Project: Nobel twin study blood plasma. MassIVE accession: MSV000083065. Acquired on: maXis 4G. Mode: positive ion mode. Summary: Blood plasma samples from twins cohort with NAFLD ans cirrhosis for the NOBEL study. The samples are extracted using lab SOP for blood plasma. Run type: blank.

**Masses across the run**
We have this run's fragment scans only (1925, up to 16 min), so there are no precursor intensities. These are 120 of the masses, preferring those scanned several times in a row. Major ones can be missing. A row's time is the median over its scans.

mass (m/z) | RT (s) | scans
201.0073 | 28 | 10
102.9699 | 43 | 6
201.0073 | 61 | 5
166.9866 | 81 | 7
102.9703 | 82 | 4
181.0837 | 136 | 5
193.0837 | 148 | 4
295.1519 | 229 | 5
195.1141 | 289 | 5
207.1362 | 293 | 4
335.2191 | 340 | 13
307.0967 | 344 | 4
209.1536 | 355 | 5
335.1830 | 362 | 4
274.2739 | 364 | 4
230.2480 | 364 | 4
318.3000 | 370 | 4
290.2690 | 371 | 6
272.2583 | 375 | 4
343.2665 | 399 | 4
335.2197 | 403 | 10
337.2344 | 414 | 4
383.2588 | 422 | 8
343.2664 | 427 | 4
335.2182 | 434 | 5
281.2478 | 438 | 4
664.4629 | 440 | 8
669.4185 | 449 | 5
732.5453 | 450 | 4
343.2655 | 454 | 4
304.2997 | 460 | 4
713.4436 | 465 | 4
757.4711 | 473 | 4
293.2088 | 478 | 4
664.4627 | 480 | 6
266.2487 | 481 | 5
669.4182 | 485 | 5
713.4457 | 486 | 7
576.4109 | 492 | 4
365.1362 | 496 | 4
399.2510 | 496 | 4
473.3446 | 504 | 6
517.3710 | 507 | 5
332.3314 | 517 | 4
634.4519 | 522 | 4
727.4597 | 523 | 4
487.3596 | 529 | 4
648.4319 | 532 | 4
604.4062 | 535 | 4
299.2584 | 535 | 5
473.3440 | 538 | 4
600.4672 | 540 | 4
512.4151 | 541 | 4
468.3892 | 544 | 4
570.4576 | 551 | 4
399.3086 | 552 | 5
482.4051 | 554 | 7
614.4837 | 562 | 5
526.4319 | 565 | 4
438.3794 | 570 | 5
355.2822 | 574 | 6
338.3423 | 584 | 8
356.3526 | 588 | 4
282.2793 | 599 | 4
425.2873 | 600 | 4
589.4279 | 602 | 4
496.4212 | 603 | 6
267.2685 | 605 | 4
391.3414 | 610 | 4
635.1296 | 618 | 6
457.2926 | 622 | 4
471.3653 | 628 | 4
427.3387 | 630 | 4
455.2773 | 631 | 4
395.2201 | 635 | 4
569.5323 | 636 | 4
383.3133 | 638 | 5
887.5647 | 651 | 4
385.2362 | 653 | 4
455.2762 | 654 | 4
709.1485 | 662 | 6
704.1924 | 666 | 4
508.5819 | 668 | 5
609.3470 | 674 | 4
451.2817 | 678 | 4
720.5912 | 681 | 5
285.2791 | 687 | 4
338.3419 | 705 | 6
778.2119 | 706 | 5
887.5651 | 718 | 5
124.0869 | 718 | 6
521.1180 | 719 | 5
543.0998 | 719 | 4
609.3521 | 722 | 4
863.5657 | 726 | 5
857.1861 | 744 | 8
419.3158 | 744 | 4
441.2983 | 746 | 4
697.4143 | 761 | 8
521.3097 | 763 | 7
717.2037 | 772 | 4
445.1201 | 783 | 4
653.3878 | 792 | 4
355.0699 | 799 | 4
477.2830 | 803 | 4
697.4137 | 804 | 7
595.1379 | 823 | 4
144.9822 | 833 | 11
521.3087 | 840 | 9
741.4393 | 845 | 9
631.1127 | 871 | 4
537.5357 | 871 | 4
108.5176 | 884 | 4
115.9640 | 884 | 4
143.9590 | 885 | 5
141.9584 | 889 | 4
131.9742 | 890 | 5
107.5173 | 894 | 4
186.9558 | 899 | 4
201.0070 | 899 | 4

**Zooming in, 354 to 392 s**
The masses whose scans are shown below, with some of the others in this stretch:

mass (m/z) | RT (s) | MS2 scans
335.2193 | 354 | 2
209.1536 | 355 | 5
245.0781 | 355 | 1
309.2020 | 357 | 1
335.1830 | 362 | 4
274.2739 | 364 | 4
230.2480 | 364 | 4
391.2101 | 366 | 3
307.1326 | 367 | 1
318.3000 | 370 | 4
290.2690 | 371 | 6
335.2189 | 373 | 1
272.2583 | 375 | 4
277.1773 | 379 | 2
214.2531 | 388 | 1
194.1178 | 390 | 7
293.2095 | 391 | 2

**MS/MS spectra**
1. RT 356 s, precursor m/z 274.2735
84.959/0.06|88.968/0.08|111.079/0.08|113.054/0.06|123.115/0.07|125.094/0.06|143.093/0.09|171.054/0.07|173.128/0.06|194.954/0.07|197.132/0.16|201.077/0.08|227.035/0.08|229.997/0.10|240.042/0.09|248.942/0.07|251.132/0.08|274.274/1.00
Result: Tentative composition C16H36NO2+.

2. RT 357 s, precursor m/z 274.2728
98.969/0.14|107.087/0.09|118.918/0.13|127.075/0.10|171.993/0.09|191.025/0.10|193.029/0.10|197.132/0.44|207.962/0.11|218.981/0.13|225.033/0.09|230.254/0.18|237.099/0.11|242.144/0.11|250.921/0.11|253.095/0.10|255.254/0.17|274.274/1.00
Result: Tentative composition C16H36NO2+. A better scan would help confirm this. Some main peaks are unassigned, so the spectrum may be mixed.

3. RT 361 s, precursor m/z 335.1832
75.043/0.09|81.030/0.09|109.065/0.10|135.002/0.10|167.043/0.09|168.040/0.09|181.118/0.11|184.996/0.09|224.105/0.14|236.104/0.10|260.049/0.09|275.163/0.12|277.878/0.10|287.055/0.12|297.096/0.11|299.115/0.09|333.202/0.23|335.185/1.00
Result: Losses from the precursor: C2H4O2 to 275.163. Small ions: 168.040 C6H6N3O3+, 109.065 C7H9O+, 75.043 C3H7O2+.

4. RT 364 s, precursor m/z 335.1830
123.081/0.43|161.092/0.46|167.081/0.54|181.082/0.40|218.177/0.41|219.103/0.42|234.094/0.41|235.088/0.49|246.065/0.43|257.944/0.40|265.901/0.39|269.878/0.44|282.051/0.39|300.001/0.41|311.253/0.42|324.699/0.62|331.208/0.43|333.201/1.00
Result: Small ions: 161.092 C6H13N2O3+, 123.081 C8H11O+.

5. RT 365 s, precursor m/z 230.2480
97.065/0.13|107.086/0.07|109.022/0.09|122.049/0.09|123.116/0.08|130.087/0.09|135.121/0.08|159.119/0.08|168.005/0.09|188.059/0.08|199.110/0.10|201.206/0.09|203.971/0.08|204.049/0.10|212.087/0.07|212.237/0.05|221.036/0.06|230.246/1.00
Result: Tentative composition C14H32NO+.

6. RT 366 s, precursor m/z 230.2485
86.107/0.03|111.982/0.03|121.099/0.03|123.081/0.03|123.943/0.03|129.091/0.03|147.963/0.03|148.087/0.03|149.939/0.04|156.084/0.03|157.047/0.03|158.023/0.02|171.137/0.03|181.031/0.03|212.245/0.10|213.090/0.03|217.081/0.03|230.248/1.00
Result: Tentative composition C14H32NO+. A better scan would help confirm this.

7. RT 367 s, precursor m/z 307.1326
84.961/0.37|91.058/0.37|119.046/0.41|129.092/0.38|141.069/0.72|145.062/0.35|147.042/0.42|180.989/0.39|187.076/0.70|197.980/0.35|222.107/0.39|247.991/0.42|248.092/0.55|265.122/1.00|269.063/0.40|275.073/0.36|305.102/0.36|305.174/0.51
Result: Losses from the precursor: C2H2O to 265.122. Small ions: 141.069 C11H9+.

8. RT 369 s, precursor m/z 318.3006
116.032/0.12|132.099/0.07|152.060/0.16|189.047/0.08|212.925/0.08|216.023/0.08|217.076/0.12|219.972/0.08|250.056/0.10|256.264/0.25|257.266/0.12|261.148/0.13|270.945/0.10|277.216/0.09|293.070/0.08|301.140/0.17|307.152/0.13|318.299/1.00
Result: Tentative composition C18H40NO3+.

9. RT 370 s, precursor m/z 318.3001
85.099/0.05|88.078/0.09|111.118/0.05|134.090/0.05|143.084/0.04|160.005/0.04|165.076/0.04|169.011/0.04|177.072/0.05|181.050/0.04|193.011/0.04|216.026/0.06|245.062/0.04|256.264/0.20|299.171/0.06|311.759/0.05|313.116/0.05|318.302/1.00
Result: Composition C18H40NO3+; not identified further.

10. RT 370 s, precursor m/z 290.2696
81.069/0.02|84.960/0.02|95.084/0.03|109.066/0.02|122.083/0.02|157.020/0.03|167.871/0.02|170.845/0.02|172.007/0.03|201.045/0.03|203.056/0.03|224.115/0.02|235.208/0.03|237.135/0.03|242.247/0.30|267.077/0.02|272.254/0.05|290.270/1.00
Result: Tentative composition C16H36NO3+. (p = 0.85).
Peaks:
- 290.270 = C16H36NO3+ precursor
- 242.247 = C15H32NO+ (CH4O2 lost)
- 109.066 = C7H9O+
- 81.069 = C6H9+

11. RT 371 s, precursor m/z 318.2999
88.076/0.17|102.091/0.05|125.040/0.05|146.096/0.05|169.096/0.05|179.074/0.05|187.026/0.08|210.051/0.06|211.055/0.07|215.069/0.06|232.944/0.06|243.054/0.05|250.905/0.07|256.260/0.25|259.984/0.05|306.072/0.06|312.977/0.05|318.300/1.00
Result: Tentative composition C18H40NO3+.

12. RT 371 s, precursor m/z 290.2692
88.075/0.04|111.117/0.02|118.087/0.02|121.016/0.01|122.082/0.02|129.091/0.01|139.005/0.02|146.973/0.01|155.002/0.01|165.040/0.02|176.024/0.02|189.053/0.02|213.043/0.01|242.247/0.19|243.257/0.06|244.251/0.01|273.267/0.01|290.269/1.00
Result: Tentative composition C16H36NO3+. (p = 0.85).
Peaks:
- 290.269 = C16H36NO3+ precursor
- 242.247 = C15H32NO+ (CH4O2 lost)
- 129.091 = C7H13O2+
- 122.082 = C4H12NO3+
- 118.087 = C5H12NO2+
- 111.117 = C8H15+
- 88.075 = C4H10NO+

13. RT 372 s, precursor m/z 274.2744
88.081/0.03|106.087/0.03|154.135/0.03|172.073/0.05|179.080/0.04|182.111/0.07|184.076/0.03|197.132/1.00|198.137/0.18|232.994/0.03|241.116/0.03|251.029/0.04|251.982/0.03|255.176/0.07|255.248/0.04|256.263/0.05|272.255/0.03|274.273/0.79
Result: Tentative composition C16H36NO2+. Some main peaks are unassigned, so the spectrum may be mixed.

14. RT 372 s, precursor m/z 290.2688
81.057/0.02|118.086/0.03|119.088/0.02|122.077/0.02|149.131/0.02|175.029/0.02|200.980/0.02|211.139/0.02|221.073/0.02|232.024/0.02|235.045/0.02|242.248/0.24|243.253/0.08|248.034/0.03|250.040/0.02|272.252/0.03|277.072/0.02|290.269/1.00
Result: Tentative composition C16H36NO3+. (p = 0.59).
Peaks:
- 290.269 = C16H36NO3+ precursor
- 242.248 = C15H32NO+ (CH4O2 lost)
- 149.131 = C11H17+
- 118.086 = C5H12NO2+

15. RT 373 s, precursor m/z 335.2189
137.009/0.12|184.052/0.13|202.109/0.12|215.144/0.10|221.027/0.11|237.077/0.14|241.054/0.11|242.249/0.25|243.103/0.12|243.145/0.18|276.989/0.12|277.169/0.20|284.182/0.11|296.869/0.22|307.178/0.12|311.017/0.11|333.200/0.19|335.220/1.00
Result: Tentative composition C18H32NaO4+. Another ion of the same compound would help confirm this. Some main peaks are unassigned, so the spectrum may be mixed.

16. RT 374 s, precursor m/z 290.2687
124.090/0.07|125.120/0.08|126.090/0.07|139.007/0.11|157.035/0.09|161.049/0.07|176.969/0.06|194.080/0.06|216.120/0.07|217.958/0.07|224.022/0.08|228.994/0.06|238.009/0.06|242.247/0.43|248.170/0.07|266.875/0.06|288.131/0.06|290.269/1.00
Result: Tentative composition C16H36NO3+.

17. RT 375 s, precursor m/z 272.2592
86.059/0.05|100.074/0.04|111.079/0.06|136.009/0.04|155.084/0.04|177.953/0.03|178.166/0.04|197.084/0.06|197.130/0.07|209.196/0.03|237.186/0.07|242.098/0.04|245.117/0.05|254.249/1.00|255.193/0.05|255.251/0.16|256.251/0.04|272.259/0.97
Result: Ion C16H34NO2+, likely [M+H]+ of C16H33NO2; structure open. (p = 0.77).
Structure candidates for C16H33NO2 [M+H]+, most likely first:
- 3-dehydrohexadecasphinganine, CCCCCCCCCCCCCC(=O)C(N)CO: 7%
- not listed: 93%
Peaks:
- 272.259 = C16H34NO2+ precursor
- 254.249 = C16H32NO+ (H2O lost)
- 86.059 = C4H8NO+

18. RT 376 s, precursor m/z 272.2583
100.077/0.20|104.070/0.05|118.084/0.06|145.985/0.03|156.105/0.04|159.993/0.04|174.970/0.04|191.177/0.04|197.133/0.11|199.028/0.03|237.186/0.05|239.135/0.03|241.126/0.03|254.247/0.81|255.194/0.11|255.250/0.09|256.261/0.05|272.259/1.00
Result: Composition C16H34NO2+; not identified further. (p = 1.00).
Peaks:
- 272.259 = C16H34NO2+ precursor
- 254.247 = C16H32NO+ (H2O lost)
- 104.070 = C4H10NO2+

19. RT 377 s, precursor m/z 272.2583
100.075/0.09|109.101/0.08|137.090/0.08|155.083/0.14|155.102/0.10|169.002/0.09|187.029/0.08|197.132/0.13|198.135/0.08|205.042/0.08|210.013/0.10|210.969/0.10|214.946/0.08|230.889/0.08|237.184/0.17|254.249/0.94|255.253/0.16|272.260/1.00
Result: Composition C16H34NO2+; not identified further. (p = 0.99).
Peaks:
- 272.260 = C16H34NO2+ precursor
- 254.249 = C16H32NO+ (H2O lost)
- 109.101 = C8H13+
- 100.075 = C5H10NO+

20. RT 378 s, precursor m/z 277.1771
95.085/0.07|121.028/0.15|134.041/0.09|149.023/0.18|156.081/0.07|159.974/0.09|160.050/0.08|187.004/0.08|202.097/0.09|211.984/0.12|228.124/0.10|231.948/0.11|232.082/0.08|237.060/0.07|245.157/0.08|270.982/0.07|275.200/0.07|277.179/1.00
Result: Small ions: 95.085 C7H11+.

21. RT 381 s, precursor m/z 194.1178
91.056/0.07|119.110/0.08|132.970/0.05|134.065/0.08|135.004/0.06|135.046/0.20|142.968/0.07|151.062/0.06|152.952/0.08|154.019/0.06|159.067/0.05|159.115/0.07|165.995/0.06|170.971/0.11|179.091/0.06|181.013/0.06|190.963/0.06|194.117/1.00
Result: Tentative composition C11H16NO2+.

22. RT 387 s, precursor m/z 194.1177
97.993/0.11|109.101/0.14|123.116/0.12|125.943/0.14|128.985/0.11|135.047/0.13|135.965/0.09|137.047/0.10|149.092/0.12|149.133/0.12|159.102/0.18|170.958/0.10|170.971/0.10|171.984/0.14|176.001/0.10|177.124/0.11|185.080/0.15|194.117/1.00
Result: Tentative composition C11H16NO2+.

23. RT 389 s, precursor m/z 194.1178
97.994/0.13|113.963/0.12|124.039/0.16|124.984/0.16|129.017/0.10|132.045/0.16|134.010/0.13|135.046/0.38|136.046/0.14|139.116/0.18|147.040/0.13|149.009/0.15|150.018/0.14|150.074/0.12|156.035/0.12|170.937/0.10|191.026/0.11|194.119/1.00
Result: Tentative composition C11H16NO2+. Some main peaks are unassigned, so the spectrum may be mixed.

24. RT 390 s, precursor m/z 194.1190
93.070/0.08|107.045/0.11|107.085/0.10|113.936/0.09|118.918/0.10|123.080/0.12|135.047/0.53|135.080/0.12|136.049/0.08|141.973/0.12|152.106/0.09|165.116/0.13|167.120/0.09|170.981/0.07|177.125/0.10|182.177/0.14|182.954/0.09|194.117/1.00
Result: Losses from the precursor: C3H9N to 135.047. Small ions: 123.080 C8H11O+, 93.070 C7H9+.

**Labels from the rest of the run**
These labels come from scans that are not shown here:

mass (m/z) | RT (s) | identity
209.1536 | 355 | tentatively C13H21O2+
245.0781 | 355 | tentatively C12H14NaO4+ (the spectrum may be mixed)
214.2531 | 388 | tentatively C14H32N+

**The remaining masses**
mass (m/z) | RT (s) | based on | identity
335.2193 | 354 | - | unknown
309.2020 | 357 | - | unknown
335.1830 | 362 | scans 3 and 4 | unknown
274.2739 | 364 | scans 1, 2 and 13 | tentatively C16H36NO2+
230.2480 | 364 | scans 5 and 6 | tentatively C14H32NO+
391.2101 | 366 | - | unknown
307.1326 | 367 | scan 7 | unknown
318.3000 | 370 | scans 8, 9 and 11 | tentatively C18H40NO3+
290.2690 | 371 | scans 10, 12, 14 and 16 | tentatively C16H36NO3+
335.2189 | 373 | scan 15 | tentatively C18H32NaO4+ (the spectrum may be mixed)
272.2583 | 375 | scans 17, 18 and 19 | probably C16H33NO2 [M+H]+
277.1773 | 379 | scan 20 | unknown
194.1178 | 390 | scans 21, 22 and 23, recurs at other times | tentatively C11H16NO2+ (perhaps background, or a peak's tail)
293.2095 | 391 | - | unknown